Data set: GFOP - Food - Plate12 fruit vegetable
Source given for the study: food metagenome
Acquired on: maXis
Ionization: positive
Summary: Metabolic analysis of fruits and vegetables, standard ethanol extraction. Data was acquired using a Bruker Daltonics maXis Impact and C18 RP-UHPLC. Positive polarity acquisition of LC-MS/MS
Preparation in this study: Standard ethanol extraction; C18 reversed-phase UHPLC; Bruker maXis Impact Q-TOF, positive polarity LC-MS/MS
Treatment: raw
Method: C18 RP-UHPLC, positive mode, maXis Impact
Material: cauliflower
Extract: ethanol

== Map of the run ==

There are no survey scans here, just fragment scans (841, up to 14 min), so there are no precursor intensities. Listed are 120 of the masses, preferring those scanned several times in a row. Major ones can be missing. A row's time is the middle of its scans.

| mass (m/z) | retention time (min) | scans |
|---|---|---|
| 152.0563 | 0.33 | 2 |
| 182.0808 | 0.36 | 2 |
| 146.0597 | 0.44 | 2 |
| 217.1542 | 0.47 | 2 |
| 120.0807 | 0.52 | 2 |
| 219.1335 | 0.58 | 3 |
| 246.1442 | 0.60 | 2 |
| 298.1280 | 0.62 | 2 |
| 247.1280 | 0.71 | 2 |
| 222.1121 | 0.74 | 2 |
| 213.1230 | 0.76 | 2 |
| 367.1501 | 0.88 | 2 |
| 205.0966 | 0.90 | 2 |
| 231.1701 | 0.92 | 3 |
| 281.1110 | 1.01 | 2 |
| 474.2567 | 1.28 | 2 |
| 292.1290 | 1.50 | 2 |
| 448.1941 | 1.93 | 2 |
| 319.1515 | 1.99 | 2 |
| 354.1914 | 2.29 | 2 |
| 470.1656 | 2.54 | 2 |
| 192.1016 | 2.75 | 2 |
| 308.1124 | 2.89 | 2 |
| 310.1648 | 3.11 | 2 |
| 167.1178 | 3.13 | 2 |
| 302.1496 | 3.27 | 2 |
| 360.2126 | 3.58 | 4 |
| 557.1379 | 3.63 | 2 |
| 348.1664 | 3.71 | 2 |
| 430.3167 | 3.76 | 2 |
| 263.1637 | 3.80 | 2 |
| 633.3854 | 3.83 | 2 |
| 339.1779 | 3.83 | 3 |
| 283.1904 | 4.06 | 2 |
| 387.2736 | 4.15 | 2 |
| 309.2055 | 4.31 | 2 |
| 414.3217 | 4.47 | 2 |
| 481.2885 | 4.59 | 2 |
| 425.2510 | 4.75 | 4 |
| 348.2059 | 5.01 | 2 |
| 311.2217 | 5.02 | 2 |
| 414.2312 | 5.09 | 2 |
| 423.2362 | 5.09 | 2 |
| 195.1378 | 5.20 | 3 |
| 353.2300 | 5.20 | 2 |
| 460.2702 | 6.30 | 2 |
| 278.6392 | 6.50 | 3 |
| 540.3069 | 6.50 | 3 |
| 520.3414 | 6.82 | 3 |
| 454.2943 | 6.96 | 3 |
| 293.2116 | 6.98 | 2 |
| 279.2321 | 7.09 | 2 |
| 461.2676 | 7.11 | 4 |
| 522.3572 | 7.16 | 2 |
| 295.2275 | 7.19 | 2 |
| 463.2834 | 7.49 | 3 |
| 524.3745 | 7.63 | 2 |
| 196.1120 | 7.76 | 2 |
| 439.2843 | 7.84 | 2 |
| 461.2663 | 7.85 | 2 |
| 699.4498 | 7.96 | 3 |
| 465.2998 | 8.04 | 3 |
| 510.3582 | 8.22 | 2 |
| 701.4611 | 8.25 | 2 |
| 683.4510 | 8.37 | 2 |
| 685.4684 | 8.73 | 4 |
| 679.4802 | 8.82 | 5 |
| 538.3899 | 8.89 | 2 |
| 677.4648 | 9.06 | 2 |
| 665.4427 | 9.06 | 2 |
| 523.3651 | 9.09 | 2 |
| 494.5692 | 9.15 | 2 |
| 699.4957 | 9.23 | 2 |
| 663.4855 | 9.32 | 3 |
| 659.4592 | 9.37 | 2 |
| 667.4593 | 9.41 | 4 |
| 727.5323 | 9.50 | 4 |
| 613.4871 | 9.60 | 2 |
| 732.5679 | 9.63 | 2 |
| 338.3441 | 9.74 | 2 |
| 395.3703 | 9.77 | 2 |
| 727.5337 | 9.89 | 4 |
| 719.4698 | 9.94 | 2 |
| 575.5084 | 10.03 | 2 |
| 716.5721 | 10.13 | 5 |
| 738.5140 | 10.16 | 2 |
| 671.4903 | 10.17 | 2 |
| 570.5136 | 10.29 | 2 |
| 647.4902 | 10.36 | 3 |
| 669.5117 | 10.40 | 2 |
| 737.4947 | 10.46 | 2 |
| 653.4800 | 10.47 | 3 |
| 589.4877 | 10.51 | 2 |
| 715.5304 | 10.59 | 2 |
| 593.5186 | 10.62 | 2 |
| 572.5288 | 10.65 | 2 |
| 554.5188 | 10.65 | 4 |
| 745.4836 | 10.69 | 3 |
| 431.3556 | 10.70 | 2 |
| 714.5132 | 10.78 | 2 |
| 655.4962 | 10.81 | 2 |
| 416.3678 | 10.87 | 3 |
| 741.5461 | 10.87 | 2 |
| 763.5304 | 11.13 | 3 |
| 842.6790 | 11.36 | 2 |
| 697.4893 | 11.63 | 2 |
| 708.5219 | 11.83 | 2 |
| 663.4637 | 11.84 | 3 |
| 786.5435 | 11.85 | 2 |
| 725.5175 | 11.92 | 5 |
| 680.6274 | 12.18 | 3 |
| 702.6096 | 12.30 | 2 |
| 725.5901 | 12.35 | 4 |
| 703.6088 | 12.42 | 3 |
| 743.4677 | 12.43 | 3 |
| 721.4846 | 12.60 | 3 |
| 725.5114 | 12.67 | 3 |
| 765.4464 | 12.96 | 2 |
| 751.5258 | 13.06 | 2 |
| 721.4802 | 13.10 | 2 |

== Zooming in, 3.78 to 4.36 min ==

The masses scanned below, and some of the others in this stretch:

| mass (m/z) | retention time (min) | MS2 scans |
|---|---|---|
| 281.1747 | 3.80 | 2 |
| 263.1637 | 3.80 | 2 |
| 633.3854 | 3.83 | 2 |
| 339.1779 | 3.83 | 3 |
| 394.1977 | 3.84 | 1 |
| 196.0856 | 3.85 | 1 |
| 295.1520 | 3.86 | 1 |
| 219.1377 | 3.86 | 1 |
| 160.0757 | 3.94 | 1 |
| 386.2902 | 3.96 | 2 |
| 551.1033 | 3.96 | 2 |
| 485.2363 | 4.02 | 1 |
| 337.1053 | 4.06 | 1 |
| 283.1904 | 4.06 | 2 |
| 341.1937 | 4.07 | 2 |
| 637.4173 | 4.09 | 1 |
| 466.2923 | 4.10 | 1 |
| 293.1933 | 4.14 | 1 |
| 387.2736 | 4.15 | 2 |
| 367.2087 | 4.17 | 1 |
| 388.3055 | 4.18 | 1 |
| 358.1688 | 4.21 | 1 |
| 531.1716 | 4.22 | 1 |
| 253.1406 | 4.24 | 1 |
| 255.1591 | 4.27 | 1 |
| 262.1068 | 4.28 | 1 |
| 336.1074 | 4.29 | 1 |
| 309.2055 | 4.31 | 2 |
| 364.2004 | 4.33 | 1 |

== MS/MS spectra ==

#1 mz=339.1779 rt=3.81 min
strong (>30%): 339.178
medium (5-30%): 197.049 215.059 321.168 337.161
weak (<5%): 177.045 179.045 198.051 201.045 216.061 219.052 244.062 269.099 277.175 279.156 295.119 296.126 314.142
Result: Ion formula probably C16H28NaO6+.

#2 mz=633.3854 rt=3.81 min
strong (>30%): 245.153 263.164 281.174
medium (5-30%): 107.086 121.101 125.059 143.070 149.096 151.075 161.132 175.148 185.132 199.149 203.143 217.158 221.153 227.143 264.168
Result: By mass alone: 121.101 C9H13+, 107.086 C8H11+. Formula candidates: C32H57O12+, score 0.29.

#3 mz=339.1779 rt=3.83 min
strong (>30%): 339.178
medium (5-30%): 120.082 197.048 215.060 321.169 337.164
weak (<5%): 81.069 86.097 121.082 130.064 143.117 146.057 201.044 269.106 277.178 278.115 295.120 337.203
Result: Neutral losses: H2O to 321.169. By mass alone: 120.082 C8H10N+, 86.097 C5H12N+. Formula candidates: C13H27N2O8+, score 0.14.

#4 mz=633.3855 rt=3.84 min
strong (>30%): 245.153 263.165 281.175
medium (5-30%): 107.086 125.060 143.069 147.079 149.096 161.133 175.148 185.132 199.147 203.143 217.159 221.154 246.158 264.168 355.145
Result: By mass alone: 161.133 C12H17+, 107.086 C8H11+.

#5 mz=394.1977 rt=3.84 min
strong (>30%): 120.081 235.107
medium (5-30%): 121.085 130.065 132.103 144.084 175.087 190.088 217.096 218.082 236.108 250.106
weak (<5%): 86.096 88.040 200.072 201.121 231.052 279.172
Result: Likely formula C19H27N3O6 ([M+H]+, ion C19H28N3O6+). Likely class: Polypeptides.
Chance of each structure for C19H27N3O6 [M+H]+:
  Asp-Phe-Ile, CCC(C)C(NC(=O)C(Cc1ccccc1)NC(=O)C(N)CC(=O)O)C(=O)O, p=8%
  Asp-Phe-Leu, CC(C)CC(NC(=O)C(Cc1ccccc1)NC(=O)C(N)CC(=O)O)C(=O)O, p=6%
  something else, p=86%
Annotated peaks:
  88.040: C3H6NO2+
  120.081: C8H10N+
  130.065: C9H8N+
  132.103: C6H14NO2+
  175.087: C10H11N2O+
  190.088: C11H12NO2+
  217.096: C12H13N2O2+
  218.082: C12H12NO3+
  235.107: C12H15N2O3+
  250.106: C13H16NO4+
  279.172: C15H23N2O3+

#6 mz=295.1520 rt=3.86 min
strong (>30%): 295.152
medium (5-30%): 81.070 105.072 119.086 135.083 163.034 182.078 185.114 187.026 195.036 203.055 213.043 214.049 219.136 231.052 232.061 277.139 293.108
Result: By mass alone: 119.086 C9H11+, 81.070 C6H9+.

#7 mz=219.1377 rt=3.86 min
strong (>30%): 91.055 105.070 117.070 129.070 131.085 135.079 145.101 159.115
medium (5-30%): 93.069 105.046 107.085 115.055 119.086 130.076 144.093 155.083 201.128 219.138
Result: Composition C14H19O2+; not identified further.
Annotated peaks:
  91.055: C7H7+
  93.069: C7H9+
  105.070: C8H9+
  107.085: C8H11+
  115.055: C9H7+
  117.070: C9H9+
  119.086: C9H11+
  129.070: C10H9+ loss of C4H10O2
  131.085: C10H11+ loss of C4H8O2
  135.079: C9H11O+ loss of C5H8O
  145.101: C11H13+ loss of C3H6O2
  201.128: C14H17O+ loss of H2O
  219.138: precursor

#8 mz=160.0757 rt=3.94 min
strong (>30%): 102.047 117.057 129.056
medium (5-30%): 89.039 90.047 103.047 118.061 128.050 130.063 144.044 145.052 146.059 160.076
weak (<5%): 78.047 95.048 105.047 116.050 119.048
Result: Composition C10H10NO+; not identified further.
Chance of each structure for C10H10NO [M]+:
  1-methoxyquinolin-1-ium, CO[n+]1cccc2ccccc21, p=10%
  something else, p=90%
Annotated peaks:
  89.039: C7H5+ loss of C3H5NO
  116.050: C8H6N+ loss of C2H4O
  128.050: C9H6N+ loss of CH4O
  144.044: C9H6NO+ loss of CH4
  160.076: precursor

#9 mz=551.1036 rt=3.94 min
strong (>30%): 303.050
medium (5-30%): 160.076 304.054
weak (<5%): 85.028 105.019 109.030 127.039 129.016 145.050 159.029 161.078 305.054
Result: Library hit: Quercetin 3-O-malonylglucoside; C24H22O15; [M+H]+; O=C(O)CC(=O)OCC1OC(Oc2c(-c3ccc(O)c(O)c3)oc3cc(O)cc(O)c3c2=O)C(O)C(O)C1O. Stereochemistry is not determined.
Annotated peaks:
  85.028: C4H5O2+
  109.030: C6H5O2+
  127.039: C6H7O3+
  145.050: C6H9O4+
  159.029: C6H7O5+
  303.050: C15H11O7+

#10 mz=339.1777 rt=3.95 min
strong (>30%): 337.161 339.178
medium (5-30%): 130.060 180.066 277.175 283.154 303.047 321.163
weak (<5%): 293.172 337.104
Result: Not annotated.

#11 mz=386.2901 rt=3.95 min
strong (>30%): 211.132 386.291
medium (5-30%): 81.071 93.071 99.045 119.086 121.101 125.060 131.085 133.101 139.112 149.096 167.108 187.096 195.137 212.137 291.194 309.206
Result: Ion formula probably C21H40NO5+.
Annotated peaks:
  81.071: C6H9+
  93.071: C7H9+
  99.045: C5H7O2+
  119.086: C9H11+
  121.101: C9H13+
  125.060: C7H9O2+
  131.085: C10H11+
  133.101: C10H13+
  139.112: C9H15O+
  149.096: C10H13O+
  167.108: C10H15O2+
  187.096: C9H15O4+
  195.137: C12H19O2+
  211.132: C12H19O3+
  291.194: C18H27O3+
  309.206: C18H29O4+
  386.291: precursor

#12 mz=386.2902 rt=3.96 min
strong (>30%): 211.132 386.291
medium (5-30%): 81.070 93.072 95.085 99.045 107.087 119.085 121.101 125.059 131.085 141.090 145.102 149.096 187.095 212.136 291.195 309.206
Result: Ion formula probably C21H40NO5+.
Annotated peaks:
  81.070: C6H9+
  95.085: C7H11+
  99.045: C5H7O2+
  107.087: C8H11+
  119.085: C9H11+
  121.101: C9H13+
  125.059: C7H9O2+
  131.085: C10H11+
  141.090: C8H13O2+
  145.102: C11H13+
  149.096: C10H13O+
  187.095: C9H15O4+
  211.132: C12H19O3+
  291.195: C18H27O3+
  309.206: C18H29O4+
  386.291: precursor

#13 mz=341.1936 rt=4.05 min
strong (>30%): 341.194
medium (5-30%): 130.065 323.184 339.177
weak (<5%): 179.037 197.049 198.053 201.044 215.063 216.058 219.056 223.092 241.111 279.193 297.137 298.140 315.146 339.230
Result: Neutral losses: H2O to 323.184. By mass alone: 130.065 C9H8N+. Formula candidates: C13H29N2O8+, score 0.15.

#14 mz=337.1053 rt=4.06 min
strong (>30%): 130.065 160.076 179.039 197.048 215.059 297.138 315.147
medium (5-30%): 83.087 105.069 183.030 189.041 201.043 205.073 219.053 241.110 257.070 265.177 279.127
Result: By mass alone: 83.087 C6H11+.

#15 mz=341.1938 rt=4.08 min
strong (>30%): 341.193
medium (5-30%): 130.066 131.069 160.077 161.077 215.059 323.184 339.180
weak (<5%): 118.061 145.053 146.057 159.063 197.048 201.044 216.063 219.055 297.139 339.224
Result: Neutral losses: H2O to 323.184. By mass alone: 130.066 C9H8N+.

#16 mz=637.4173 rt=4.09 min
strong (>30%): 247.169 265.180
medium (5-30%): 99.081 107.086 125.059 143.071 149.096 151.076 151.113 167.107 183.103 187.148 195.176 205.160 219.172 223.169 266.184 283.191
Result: By mass alone: 107.086 C8H11+.

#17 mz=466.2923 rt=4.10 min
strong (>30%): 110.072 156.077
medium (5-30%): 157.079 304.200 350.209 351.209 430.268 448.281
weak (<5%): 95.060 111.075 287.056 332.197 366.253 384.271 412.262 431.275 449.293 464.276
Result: Likely formula C24H39N3O6 ([M+H]+, ion C24H40N3O6+).
Annotated peaks:
  110.072: C5H8N3+
  156.077: C6H10N3O2+
  351.209: C22H27N2O2+
  430.268: C24H36N3O4+ loss of 2 H2O
  448.281: C24H38N3O5+ loss of H2O

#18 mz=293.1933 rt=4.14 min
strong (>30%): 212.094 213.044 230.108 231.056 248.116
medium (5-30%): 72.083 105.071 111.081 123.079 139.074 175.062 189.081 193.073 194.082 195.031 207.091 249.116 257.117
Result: By mass alone: 105.071 C8H9+.

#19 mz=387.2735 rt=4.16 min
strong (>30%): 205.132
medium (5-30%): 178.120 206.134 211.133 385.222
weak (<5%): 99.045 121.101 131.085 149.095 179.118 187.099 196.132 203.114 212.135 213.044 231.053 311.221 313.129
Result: Ion formula probably C20H36N4NaO2+.
Annotated peaks:
  121.101: C9H13+
  178.120: C9H17NNaO+
  205.132: C10H18N2NaO+

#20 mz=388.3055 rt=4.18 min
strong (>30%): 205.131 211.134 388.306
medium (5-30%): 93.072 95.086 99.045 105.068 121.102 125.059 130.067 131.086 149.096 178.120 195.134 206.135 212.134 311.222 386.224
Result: By mass alone: 131.086 C10H11+, 121.102 C9H13+, 95.086 C7H11+. Formula candidates: C21H42NO5+, score 0.36.

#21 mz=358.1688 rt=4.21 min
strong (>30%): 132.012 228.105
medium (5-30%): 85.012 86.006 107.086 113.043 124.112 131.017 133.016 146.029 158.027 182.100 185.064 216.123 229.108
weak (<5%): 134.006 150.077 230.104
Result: Formula candidates: C17H28NO5S+, score 0.55. Assuming C17H28NO5S+: assigned ions: 230.104 C10H16NO5+, 228.105 C11H18NO2S+, 216.123 C10H18NO4+, 185.064 C9H13O2S+, 182.100 C10H16NS+, 158.027 C6H8NO2S+, 150.077 C5H12NO4+, 134.006 C7H4NS+, 132.012 C4H6NO2S+, 131.017 C5H7O2S+, 124.112 C8H14N+, 113.043 C6H9S+, 107.086 C8H11+, 86.006 C3H4NS+, 85.012 C4H5S+.

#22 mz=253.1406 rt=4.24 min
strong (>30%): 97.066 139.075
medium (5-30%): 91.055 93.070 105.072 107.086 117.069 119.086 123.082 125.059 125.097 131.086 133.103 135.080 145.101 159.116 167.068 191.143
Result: Ion formula probably C12H22NaO4+. The call may need more than this one scan.
Annotated peaks:
  91.055: C7H7+
  93.070: C7H9+
  97.066: C6H9O+
  107.086: C8H11+
  119.086: C9H11+
  123.082: C8H11O+
  125.059: C7H9O2+
  125.097: C8H13O+
  131.086: C10H11+
  135.080: C9H11O+
  139.075: C8H11O2+
  145.101: C11H13+
  167.068: C7H12NaO3+ loss of C5H10O

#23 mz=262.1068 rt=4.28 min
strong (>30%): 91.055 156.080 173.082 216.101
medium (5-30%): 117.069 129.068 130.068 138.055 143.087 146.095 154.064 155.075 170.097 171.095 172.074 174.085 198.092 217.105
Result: Likely formula C14H15NO4 ([M+H]+, ion C14H16NO4+).
Annotated peaks:
  91.055: C7H7+
  117.069: C9H9+
  138.055: C7H8NO2+
  143.087: C11H11+
  154.064: C11H8N+
  156.080: C11H10N+
  170.097: C12H12N+ loss of C2H4O4
  172.074: C11H10NO+ loss of C3H6O3
  173.082: C8H13O4+ loss of C6H3N
  198.092: C13H12NO+ loss of CH2O2 + H2O
  216.101: C13H14NO2+ loss of CH2O2

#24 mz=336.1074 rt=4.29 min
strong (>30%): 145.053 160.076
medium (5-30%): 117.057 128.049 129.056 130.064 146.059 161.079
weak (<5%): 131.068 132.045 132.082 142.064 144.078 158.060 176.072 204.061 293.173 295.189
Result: [M+H]+ of C16H17NO7; a weak lead is COn1cc(CC2(O)C(=O)OC3C(O)COC32O)c2ccccc21 or something close to it.
Annotated peaks:
  128.049: C9H6N+
  129.056: C6H9O3+
  130.064: C9H8N+
  160.076: C10H10NO+

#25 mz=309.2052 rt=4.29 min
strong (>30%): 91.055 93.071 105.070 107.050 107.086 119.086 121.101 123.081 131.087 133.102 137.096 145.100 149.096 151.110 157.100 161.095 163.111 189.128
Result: Composition C18H29O4+; not identified further.
Annotated peaks:
  91.055: C7H7+
  93.071: C7H9+
  105.070: C8H9+
  107.050: C7H7O+
  107.086: C8H11+
  119.086: C9H11+
  121.101: C9H13+
  123.081: C8H11O+
  131.087: C10H11+
  133.102: C10H13+
  137.096: C9H13O+
  145.100: C11H13+
  149.096: C10H13O+
  157.100: C12H13+
  161.095: C11H13O+
  163.111: C11H15O+
  189.128: C13H17O+

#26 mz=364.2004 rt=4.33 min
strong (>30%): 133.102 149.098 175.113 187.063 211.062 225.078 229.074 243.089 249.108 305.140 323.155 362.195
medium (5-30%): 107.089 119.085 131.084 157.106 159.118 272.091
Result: By mass alone: 159.118 C12H15+, 133.102 C10H13+.

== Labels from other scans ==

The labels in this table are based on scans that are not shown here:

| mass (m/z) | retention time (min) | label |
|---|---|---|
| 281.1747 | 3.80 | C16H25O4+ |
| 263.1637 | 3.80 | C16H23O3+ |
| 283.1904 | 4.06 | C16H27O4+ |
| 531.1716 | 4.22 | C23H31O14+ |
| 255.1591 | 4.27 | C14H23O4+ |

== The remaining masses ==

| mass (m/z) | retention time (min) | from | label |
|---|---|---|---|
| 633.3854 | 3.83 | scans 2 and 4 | unassigned |
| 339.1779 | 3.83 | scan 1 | tentatively C16H28NaO6+ |
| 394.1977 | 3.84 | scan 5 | probably C19H27N3O6 [M+H]+ |
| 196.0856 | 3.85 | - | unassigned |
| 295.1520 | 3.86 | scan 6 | unassigned |
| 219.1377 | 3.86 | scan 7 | C14H19O2+ |
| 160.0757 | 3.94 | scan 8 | C10H10NO+ |
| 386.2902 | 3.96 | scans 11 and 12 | tentatively C21H40NO5+ |
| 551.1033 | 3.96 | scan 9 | putatively Quercetin 3-O-malonylglucoside or an isomer, C24H22O15 [M+H]+ |
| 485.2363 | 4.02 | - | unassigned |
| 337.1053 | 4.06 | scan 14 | unassigned |
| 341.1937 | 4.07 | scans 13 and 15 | unassigned |
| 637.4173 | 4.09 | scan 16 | unassigned |
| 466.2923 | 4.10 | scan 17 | probably C24H39N3O6 [M+H]+ |
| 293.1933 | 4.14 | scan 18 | unassigned |
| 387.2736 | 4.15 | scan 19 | tentatively C20H36N4NaO2+ |
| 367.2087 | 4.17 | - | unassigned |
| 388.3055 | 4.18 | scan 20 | unassigned |
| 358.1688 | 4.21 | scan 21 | unassigned |
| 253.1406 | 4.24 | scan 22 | tentatively C12H22NaO4+ |
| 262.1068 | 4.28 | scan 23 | probably C14H15NO4 [M+H]+ |
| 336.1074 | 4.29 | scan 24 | tentatively COn1cc(CC2(O)C(=O)OC3C(O)COC32O)c2ccccc21 or an isomer, C16H17NO7 [M+H]+ |
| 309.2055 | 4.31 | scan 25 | C18H29O4+ |
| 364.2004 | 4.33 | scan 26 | unassigned |